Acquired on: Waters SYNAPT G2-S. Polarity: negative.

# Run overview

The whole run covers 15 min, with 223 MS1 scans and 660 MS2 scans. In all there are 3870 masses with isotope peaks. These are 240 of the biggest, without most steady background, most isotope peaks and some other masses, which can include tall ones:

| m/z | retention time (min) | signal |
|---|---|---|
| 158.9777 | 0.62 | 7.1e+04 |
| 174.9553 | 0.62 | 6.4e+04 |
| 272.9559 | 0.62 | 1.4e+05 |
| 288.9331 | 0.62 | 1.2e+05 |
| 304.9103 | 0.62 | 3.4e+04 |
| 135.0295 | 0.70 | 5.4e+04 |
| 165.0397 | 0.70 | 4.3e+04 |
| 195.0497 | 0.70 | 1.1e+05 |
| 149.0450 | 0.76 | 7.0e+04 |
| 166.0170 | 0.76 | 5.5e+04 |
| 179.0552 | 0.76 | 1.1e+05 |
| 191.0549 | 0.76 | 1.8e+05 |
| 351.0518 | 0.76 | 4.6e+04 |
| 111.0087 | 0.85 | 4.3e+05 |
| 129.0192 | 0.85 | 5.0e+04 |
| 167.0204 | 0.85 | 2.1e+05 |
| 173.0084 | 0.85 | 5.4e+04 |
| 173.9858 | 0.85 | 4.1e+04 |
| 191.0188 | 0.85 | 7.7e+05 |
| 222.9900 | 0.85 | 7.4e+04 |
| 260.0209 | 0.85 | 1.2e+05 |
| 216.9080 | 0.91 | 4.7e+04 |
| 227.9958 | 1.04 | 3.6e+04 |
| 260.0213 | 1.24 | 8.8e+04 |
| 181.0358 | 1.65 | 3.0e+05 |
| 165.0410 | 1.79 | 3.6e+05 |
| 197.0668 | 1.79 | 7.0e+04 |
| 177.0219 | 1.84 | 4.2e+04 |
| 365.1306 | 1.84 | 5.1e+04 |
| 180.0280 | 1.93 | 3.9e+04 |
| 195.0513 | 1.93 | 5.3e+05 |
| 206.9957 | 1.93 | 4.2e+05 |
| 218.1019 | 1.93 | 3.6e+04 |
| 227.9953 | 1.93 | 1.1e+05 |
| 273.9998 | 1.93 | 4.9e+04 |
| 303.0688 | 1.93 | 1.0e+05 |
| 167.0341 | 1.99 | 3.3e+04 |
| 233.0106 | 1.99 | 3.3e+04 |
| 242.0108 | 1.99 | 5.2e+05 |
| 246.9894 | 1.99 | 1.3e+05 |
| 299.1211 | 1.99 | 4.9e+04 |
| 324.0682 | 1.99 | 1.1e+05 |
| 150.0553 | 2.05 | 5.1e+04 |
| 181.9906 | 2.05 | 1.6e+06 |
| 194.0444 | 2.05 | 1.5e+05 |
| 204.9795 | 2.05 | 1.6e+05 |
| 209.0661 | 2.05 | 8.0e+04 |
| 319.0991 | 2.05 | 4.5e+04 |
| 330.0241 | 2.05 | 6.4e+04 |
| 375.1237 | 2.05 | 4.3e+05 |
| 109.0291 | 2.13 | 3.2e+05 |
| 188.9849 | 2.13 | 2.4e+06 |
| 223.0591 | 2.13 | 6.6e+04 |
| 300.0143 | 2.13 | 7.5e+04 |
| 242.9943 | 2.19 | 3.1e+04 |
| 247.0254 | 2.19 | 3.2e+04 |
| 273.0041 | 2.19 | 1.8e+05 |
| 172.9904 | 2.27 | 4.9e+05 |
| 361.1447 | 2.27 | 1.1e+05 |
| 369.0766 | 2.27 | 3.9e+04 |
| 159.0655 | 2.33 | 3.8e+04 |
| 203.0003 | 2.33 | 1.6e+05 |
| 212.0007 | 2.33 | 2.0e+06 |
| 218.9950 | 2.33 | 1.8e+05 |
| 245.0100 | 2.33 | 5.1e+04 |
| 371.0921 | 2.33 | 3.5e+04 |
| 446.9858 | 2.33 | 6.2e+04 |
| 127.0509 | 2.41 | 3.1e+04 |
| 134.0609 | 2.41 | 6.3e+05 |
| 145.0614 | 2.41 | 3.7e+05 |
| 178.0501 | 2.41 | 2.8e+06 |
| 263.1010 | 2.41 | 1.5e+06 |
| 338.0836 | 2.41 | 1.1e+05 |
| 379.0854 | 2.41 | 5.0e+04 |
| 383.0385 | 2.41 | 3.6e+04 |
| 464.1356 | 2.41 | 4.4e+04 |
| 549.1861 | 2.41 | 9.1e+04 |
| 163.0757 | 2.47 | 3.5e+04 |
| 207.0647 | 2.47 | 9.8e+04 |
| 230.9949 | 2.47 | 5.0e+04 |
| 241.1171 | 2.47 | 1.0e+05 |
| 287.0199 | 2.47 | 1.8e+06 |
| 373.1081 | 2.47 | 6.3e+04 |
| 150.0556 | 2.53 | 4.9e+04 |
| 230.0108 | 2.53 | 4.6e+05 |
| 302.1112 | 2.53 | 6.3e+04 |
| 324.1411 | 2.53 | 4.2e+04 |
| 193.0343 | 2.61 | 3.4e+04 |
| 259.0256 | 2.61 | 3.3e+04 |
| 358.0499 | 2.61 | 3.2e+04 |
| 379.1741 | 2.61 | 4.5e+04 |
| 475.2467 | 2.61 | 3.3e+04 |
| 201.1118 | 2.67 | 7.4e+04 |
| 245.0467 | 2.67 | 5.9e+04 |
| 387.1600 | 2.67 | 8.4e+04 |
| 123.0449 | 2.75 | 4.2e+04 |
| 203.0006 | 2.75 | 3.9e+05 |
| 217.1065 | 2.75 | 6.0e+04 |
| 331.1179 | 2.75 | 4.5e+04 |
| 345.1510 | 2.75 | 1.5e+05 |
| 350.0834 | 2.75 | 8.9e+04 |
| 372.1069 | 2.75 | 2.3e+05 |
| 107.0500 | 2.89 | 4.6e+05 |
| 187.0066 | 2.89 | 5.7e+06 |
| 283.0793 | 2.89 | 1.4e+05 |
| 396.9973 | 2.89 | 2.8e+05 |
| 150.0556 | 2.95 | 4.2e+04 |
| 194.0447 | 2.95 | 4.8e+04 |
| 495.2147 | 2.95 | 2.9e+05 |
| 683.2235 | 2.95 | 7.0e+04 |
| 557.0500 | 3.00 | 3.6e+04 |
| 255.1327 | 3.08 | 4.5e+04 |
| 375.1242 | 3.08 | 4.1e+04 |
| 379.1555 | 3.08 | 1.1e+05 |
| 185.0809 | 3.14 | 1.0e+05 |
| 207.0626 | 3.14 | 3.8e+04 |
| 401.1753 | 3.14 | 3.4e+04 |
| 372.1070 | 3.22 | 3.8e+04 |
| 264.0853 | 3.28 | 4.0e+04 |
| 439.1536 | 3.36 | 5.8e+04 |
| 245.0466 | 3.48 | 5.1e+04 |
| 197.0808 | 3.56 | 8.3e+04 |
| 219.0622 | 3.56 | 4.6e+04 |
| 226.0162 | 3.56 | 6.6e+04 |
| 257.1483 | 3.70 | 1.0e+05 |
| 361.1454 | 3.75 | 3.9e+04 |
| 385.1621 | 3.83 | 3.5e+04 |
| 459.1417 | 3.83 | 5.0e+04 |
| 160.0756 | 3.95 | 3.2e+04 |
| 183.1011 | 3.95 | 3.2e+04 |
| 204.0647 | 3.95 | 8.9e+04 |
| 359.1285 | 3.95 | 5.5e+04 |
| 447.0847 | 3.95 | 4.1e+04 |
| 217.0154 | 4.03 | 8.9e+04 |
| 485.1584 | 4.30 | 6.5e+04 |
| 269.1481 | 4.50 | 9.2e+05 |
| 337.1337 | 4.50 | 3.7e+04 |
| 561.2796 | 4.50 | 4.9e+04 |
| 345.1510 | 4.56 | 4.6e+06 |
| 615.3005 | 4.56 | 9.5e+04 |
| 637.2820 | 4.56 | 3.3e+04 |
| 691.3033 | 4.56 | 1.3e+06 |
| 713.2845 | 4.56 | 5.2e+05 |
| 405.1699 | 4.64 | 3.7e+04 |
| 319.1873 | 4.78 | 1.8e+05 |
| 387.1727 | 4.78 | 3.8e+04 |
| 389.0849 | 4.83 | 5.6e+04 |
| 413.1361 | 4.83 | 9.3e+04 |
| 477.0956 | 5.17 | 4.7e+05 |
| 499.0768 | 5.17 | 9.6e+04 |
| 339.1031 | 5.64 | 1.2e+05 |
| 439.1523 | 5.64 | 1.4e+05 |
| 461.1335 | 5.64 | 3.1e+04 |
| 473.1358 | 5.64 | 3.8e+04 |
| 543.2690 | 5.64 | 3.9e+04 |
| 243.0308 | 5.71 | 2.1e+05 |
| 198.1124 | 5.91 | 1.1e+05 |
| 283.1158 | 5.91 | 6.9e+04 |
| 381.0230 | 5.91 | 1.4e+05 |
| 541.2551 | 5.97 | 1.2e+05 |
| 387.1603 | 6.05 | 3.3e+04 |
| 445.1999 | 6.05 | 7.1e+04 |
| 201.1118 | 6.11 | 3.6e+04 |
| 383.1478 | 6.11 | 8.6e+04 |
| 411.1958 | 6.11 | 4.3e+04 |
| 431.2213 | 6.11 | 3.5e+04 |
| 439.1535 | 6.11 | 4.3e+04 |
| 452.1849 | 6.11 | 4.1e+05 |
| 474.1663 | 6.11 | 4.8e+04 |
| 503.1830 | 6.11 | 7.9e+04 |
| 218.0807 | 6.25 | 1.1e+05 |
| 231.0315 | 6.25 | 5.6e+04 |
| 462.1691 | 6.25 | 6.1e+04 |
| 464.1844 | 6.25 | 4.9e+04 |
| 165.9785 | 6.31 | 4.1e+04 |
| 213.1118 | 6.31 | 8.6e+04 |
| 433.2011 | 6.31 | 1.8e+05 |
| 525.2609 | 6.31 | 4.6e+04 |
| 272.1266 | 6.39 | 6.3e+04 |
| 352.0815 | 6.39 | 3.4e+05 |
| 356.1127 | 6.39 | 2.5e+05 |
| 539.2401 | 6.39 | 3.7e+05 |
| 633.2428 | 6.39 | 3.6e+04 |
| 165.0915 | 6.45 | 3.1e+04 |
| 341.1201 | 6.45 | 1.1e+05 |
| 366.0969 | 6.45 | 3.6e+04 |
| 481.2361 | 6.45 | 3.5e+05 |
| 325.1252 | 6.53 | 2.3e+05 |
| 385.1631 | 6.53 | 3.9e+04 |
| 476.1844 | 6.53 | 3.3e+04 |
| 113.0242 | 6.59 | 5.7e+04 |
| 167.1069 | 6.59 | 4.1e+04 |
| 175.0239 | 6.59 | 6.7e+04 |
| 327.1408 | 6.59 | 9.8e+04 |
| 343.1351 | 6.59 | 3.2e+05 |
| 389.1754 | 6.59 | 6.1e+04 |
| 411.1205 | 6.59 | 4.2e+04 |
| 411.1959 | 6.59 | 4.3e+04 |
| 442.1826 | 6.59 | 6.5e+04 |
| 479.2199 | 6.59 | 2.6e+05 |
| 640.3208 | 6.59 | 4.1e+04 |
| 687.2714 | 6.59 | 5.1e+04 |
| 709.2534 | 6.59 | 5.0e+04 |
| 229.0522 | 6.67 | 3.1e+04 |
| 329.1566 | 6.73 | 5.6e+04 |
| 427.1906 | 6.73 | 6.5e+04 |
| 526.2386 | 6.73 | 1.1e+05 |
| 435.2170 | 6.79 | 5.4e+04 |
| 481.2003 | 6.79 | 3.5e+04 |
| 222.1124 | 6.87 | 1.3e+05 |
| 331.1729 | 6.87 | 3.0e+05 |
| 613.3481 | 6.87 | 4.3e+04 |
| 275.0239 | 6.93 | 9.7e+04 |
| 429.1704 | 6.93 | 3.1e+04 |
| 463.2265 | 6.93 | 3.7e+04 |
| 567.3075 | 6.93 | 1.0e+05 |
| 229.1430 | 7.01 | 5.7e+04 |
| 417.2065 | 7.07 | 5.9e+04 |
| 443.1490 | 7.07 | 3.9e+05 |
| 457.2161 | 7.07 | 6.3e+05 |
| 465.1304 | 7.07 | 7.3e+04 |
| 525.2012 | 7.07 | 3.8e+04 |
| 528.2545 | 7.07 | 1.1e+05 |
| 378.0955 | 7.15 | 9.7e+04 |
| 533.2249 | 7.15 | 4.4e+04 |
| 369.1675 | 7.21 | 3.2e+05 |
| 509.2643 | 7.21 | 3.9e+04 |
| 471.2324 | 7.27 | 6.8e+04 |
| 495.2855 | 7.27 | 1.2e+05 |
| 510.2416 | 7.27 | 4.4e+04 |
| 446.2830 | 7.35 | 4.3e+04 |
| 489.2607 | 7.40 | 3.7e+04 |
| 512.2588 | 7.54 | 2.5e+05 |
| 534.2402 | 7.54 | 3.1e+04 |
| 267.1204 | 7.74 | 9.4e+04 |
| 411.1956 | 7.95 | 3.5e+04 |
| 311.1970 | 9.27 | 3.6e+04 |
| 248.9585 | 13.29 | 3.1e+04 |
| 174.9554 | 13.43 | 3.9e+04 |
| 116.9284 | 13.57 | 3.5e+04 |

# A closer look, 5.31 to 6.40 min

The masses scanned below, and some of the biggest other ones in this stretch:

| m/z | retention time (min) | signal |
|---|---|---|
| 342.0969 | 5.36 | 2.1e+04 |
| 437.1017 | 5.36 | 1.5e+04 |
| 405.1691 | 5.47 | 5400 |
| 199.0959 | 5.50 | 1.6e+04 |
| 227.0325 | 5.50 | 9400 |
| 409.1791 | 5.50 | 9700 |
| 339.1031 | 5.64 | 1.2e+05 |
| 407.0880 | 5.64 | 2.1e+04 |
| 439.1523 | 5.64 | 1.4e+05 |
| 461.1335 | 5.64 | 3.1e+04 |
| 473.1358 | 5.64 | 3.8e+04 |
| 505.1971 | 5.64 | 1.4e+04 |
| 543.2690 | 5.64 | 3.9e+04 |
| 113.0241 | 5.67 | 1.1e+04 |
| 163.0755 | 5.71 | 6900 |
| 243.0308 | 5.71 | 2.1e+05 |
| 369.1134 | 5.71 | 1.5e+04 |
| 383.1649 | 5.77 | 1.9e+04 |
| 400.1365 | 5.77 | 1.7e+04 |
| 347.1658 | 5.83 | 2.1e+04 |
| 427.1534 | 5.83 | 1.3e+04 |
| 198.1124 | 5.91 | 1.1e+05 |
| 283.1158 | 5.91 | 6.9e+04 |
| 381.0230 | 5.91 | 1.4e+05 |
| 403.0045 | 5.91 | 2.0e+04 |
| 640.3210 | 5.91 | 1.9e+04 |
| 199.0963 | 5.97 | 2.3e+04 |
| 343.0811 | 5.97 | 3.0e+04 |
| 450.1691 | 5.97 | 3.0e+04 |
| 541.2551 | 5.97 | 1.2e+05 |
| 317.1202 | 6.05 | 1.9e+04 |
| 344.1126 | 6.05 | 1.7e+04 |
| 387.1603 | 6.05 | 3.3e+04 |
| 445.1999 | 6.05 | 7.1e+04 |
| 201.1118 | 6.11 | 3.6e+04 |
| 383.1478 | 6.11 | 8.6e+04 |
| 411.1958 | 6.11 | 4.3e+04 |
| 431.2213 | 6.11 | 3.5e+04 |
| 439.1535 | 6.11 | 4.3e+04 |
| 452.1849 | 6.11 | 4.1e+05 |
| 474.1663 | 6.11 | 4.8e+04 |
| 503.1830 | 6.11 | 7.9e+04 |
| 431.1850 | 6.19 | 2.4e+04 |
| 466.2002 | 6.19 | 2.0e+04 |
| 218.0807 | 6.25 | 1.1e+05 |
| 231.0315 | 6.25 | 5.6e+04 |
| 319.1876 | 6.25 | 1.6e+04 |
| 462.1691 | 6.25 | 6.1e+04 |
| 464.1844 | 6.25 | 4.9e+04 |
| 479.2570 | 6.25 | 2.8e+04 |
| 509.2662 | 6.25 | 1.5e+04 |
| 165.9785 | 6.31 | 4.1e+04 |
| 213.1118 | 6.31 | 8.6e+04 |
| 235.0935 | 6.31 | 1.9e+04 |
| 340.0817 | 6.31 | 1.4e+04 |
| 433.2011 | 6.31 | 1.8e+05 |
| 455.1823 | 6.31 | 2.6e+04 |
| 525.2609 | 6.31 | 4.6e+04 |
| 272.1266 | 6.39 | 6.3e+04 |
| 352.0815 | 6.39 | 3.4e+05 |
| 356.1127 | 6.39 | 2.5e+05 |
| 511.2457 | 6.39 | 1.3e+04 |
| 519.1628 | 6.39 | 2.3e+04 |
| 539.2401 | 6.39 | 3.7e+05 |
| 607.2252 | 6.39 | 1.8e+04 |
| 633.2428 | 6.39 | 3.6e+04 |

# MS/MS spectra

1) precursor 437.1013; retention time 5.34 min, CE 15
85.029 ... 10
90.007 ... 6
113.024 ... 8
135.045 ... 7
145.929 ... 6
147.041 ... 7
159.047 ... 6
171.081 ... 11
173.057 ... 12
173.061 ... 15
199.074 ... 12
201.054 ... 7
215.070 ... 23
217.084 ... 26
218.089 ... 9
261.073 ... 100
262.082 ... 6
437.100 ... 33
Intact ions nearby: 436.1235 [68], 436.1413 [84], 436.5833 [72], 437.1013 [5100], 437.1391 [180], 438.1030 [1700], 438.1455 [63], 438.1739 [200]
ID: Candidate ion formulas, none certain: C19H21N2O8S-, score 0.36. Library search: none.

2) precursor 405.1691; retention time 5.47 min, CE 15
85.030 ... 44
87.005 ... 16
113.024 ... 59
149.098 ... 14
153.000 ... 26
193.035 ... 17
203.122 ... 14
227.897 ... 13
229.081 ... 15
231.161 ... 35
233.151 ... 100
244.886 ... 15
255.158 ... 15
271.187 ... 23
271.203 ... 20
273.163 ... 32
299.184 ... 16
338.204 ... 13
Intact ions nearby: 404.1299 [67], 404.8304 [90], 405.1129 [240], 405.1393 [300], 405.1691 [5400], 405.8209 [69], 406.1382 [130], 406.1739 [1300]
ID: No formula scored well. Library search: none.

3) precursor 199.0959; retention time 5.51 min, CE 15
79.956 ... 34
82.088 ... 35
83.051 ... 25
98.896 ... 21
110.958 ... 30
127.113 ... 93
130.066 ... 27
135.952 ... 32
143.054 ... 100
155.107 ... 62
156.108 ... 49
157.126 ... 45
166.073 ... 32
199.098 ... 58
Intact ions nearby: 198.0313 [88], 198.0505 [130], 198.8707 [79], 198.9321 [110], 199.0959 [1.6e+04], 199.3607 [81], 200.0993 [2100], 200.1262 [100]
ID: Composition C10H15O4-; not identified further. This scan alone may not settle the call. Much of the strong signal is not assigned to this ion.

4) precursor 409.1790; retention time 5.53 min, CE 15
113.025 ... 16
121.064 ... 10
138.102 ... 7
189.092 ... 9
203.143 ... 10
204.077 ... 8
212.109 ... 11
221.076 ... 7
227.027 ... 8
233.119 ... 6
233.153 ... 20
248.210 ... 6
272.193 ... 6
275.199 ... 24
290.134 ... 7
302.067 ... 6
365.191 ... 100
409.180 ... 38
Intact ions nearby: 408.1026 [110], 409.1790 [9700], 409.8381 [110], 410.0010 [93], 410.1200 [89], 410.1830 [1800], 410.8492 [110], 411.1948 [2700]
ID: Precursor loses CO2 to 365.191. No formula scored well. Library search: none.

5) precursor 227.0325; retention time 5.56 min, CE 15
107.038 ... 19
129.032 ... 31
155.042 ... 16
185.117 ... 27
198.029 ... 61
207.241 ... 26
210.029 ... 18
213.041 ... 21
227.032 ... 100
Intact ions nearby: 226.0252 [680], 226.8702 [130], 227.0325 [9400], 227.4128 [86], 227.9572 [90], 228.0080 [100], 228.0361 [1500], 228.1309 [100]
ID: Tentative composition C11H8NaO4-. Another ion of the same compound would help confirm this. Confidence 0.82.
Peak formulas, by exact mass:
- 227.032 precursor
- 129.032 C7H6NaO- (C4H2O3 lost)

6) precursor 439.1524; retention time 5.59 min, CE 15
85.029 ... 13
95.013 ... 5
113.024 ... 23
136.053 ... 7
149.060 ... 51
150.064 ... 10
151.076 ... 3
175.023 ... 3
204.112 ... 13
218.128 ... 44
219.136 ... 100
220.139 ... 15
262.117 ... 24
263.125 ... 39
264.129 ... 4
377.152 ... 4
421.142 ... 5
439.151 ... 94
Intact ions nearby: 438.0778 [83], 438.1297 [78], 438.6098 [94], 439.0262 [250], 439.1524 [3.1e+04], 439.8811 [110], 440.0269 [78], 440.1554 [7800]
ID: Candidate ion formulas, none certain: C20H27N2O7S-, score 0.19. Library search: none.

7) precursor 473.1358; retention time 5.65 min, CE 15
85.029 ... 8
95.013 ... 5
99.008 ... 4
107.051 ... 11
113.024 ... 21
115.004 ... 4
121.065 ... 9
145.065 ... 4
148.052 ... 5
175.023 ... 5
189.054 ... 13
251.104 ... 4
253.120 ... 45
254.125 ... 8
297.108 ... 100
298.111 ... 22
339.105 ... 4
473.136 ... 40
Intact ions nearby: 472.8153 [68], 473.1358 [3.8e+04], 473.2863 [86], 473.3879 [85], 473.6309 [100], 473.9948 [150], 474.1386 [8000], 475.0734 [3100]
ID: Candidate ion formulas, none certain: C16H30N2O10PS-, score 0.12. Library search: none.

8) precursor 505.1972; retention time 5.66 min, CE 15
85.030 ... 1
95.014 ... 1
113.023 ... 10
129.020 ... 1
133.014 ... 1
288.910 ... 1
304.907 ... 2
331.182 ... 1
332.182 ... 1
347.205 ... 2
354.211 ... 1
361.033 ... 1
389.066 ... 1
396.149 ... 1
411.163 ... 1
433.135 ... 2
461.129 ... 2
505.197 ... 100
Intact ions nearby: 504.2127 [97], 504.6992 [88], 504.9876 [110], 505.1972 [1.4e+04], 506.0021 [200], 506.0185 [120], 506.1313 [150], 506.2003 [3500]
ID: No formula scored well. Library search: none.

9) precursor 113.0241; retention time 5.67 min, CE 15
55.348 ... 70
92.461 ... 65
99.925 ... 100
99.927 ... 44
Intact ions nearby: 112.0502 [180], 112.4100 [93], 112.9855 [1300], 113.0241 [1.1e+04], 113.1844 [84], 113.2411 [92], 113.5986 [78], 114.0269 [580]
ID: Composition C5H5O3-; not identified further. Much of the strong signal is not assigned to this ion.

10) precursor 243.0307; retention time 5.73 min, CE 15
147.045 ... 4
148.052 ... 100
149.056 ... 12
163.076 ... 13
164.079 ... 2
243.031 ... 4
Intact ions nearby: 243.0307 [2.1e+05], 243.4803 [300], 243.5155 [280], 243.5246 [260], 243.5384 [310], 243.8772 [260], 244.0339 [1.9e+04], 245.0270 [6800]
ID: [M-H]- of C10H12O5S, probably eugenol sulfate, C=CCc1ccc(OS(=O)(=O)O)c(OC)c1. Confidence 0.72. Class: Organic sulfuric acids and derivatives.
Peak formulas, by exact mass:
- 243.031 precursor
- 163.076 C10H11O2- from *Oc1ccc(CC=C)cc1OC
Possible structures for C10H12O5S [M-H]- (probability):
- 72% eugenol sulfate, C=CCc1ccc(OS(=O)(=O)O)c(OC)c1
- 28% something else

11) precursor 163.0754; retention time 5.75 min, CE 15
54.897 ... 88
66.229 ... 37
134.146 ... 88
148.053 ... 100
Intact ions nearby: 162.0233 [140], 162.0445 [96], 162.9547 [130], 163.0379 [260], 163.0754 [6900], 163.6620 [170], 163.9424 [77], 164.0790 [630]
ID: Comes out with scan 10, whose fragments include this mass, so it may be a piece formed before the scan. Going by this scan only: Tentative composition C10H11O2-. Much of the strong signal is not assigned to this ion.

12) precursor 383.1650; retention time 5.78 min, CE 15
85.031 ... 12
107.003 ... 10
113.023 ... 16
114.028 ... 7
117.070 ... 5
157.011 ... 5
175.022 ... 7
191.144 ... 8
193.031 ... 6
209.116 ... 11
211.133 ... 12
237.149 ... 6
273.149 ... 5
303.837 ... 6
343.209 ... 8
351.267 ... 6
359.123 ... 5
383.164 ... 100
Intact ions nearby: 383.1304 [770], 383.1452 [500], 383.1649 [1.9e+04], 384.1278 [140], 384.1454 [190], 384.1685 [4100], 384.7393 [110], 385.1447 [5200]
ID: No formula scored well. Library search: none.

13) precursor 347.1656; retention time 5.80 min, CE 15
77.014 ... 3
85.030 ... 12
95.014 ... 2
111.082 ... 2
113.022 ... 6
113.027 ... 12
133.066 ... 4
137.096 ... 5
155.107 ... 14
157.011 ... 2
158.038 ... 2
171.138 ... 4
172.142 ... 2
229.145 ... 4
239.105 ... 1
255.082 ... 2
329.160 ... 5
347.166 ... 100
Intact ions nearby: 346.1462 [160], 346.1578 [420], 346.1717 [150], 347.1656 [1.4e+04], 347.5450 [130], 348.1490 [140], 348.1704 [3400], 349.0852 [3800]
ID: No formula scored well. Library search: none.

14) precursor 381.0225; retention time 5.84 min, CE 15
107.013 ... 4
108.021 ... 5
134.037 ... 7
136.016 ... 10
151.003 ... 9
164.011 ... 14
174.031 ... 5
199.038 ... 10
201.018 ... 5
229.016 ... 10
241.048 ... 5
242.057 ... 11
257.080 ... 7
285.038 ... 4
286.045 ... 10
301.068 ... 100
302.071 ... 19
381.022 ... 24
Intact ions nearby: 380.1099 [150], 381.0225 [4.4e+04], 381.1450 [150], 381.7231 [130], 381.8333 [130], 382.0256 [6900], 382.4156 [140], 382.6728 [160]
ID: Precursor loses SO3 to 301.068. Candidate ion formulas, none certain: C15H13N2O6S2-, score 0.55. The first would be C15H14N2O6S2 as [M-H]-. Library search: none.

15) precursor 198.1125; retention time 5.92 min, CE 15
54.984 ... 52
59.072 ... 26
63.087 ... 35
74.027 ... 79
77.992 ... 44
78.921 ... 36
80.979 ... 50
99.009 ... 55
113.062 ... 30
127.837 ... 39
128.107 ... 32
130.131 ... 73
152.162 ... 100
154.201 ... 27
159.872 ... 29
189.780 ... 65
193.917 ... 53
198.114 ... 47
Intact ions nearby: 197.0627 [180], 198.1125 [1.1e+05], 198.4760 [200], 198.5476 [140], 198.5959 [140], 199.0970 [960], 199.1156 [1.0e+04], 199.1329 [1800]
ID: Tentative composition C10H16NO3-. This scan alone may not settle the call. Much of the strong signal is not assigned to this ion.

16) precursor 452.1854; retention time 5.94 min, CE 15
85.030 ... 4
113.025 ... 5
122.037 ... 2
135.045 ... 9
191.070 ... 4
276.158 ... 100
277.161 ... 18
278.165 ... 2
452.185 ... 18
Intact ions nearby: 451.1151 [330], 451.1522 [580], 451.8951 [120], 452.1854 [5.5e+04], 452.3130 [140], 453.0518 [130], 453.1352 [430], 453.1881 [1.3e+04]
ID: Candidate ion formulas, none certain: C22H31NO7P-, score 0.55; C21H30N3O6S-, score 0.28. The first would be C22H32NO7P as [M-H]-. If C22H31NO7P-: assigned product ions: 135.045 C8H7O2-, 113.025 C5H5O3-, 85.030 C4H5O2-. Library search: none.

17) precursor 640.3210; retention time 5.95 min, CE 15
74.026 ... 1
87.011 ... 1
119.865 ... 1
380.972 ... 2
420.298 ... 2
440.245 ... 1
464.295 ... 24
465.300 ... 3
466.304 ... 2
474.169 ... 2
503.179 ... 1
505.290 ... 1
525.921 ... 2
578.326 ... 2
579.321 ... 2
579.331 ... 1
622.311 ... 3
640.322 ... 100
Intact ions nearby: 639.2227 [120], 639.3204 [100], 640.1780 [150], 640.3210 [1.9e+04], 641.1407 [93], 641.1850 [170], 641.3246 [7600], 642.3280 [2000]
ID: Precursor loses H2O to 622.311. Candidate ion formulas, none certain: C32H51NO10P-, score 0.38. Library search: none.

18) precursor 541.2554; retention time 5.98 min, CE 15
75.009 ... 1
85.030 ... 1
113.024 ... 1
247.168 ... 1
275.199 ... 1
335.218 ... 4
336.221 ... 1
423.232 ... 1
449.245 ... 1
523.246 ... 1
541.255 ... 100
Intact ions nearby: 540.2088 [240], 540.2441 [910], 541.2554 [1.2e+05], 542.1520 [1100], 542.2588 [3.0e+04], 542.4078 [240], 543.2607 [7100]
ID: Precursor loses H2O to 523.246. Candidate ion formulas, none certain: C29H37N2O8-, score 0.44. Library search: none.

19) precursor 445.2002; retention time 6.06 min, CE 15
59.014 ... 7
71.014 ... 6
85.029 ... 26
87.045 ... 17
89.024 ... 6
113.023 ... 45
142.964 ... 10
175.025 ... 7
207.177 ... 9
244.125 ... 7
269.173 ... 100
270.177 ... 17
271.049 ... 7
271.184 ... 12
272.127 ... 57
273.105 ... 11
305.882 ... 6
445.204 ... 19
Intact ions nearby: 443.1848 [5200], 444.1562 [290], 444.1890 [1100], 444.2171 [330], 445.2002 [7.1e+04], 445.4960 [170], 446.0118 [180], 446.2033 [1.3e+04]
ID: No formula scored well. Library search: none.

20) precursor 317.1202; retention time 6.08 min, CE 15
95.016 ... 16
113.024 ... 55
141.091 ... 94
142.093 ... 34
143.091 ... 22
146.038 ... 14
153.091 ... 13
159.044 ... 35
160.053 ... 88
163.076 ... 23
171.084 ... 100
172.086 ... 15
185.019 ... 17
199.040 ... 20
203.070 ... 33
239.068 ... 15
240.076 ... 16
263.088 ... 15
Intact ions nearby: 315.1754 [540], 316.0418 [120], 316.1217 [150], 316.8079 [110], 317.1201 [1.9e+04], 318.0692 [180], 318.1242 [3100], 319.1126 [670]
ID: Precursor loses 3 H2O to 263.088. No formula scored well. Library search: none.

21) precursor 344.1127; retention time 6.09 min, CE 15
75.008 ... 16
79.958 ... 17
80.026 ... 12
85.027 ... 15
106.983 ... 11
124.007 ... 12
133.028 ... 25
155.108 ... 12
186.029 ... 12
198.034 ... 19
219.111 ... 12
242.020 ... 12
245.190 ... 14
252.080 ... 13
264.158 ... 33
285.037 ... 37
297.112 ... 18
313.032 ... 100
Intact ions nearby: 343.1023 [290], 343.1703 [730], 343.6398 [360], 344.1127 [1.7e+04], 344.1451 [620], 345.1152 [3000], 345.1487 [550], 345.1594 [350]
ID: Precursor loses SO3 to 264.158. No formula scored well. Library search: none.

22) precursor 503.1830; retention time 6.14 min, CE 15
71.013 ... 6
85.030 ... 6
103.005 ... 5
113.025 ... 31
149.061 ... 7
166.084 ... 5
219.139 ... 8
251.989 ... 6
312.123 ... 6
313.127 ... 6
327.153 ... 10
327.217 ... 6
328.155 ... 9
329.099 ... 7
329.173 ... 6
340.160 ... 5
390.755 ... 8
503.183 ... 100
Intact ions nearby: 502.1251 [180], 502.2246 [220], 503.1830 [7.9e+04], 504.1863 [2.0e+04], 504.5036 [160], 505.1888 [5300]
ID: Precursor loses C6H8O6 to 327.153. No formula scored well. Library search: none.

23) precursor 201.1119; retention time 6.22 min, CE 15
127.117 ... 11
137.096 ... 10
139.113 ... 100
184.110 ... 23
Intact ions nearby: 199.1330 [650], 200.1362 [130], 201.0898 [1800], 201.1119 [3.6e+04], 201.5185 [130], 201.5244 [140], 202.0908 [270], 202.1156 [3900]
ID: Ion C10H17O4-, likely [M-H]- of C10H18O4; structure open. Confidence 0.87.
Peak formulas, by exact mass:
- 139.113 C9H15O- (CH2O3 lost)
- 137.096 C9H13O- (CH2O2 + H2O lost)
Possible structures for C10H18O4 [M-H]- (probability):
- 36% Sebacic acid, O=C(O)CCCCCCCCC(=O)O
- 64% something else

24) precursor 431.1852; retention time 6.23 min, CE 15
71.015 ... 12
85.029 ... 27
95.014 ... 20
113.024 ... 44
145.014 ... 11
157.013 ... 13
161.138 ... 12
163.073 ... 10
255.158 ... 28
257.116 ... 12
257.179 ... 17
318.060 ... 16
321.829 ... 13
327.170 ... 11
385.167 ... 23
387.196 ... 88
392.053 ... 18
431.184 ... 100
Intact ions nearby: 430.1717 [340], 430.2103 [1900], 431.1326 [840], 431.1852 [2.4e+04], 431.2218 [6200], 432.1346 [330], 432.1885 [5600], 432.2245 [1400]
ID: Precursor loses CO2 to 387.196. Candidate ion formulas, none certain: C19H31N2O7S-, score 0.09. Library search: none.

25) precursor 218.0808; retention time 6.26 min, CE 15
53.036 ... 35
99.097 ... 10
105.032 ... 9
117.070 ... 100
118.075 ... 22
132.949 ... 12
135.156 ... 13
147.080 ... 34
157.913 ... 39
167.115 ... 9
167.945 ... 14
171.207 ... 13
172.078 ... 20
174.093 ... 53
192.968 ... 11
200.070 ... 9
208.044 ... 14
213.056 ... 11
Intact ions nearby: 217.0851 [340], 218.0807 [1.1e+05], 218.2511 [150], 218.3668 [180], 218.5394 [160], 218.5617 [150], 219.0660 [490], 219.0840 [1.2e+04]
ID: Tentative composition C12H12NO3-. Confidence 0.57.
Peak formulas, by exact mass:
- 174.093 C11H12NO- (CO2 lost)
- 172.078 C11H10NO- (CH2O2 lost)
- 147.080 C10H11O- (C2HNO2 lost)
- 117.070 C9H9-

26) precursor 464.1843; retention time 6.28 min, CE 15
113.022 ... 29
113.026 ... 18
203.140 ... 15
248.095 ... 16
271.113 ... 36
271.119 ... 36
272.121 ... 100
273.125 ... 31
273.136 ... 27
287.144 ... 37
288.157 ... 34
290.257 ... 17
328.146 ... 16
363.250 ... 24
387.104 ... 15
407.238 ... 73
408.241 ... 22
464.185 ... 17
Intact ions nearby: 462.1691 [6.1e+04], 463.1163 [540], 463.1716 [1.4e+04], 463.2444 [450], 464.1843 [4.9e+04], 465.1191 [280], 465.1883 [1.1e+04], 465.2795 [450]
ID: No formula scored well. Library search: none.

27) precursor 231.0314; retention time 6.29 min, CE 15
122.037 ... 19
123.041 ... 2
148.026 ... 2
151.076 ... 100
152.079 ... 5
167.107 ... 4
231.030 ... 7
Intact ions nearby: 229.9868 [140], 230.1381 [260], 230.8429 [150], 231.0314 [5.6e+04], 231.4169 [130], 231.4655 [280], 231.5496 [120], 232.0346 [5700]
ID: Precursor loses SO3 to 151.076. Candidate ion formulas, none certain: C9H11O5S-, score 0.62. The first would be C9H12O5S as [M-H]-. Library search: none.

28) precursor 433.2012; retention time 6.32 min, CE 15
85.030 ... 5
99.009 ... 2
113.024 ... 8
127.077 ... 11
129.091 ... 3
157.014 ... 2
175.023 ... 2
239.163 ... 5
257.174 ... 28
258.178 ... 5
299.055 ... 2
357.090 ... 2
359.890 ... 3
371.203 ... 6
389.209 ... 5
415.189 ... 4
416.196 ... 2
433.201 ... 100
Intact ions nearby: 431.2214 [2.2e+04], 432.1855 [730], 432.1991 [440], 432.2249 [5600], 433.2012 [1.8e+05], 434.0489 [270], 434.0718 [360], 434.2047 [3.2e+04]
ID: Precursor loses H2O to 415.189. No formula scored well. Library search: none.

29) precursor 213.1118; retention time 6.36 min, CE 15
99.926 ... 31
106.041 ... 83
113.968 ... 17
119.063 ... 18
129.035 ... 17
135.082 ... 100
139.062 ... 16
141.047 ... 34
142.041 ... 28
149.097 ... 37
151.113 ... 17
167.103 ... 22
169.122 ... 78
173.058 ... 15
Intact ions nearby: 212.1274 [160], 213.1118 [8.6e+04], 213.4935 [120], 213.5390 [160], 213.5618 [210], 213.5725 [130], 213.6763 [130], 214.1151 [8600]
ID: Tentative composition C11H17O4-. This scan alone may not settle the call. Confidence 0.84.
Peak formulas, by exact mass:
- 169.122 C10H17O2- (CO2 lost)
- 151.113 C10H15O- (CH2O3 lost)
- 149.097 C10H13O- (CH2O2 + H2O lost)
- 135.082 C9H11O- (C2H6O3 lost)
- 129.035 C9H5O-

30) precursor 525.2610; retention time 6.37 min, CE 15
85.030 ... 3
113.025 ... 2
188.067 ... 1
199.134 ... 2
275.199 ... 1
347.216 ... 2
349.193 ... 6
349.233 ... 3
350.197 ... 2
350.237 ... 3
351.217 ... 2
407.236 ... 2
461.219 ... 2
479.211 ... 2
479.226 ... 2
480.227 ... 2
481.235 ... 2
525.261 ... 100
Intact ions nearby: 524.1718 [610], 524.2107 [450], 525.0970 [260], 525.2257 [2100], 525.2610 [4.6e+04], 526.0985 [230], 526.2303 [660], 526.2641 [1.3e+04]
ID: No formula scored well. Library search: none.

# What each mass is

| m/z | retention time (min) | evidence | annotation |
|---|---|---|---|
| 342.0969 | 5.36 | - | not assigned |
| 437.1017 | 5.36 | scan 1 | not assigned |
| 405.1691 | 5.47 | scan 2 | not assigned |
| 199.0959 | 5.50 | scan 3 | probably C10H15O4- (the spectrum may be mixed) |
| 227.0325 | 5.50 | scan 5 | tentatively C11H8NaO4- |
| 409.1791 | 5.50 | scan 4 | not assigned |
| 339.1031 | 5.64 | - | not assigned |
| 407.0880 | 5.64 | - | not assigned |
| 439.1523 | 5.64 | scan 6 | not assigned |
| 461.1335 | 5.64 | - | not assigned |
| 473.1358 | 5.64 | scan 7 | not assigned |
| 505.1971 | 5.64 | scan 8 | not assigned |
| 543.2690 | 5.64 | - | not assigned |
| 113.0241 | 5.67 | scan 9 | probably C5H5O3- (the spectrum may be mixed) |
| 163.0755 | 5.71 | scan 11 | tentatively C10H11O2- (the spectrum may be mixed) |
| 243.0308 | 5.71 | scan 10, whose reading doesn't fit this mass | not assigned |
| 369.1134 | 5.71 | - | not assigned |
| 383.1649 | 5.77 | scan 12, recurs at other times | not assigned (perhaps background, or a peak's tail) |
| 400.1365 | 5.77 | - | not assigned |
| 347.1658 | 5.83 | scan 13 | not assigned |
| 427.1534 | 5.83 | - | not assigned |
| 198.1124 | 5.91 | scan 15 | tentatively C10H16NO3- (the spectrum may be mixed) |
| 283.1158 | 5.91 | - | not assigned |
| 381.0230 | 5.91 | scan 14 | not assigned |
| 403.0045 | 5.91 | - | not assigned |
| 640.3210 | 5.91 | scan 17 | not assigned |
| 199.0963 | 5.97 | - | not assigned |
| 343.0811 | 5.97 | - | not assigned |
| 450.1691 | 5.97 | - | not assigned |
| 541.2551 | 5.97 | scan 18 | not assigned |
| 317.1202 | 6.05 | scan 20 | not assigned |
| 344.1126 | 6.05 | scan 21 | not assigned |
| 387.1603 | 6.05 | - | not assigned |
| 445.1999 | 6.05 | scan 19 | not assigned |
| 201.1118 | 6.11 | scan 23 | probably C10H18O4 [M-H]- |
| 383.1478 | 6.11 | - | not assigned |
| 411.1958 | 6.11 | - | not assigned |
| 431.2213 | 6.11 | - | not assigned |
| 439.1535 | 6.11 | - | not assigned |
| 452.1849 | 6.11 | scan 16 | not assigned |
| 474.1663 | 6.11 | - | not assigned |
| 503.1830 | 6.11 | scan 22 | not assigned |
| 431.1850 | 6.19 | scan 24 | not assigned |
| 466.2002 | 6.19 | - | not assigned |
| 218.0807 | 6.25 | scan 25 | tentatively C12H12NO3- |
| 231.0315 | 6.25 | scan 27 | not assigned |
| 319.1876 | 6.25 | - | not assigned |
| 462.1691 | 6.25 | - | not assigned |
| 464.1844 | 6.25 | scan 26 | not assigned |
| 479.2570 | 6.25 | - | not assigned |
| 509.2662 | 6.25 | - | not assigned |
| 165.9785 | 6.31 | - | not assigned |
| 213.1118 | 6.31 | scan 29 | tentatively C11H17O4- |
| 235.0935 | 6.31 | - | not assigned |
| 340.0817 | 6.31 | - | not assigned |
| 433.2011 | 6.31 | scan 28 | not assigned |
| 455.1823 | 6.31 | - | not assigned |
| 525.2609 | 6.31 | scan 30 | not assigned |
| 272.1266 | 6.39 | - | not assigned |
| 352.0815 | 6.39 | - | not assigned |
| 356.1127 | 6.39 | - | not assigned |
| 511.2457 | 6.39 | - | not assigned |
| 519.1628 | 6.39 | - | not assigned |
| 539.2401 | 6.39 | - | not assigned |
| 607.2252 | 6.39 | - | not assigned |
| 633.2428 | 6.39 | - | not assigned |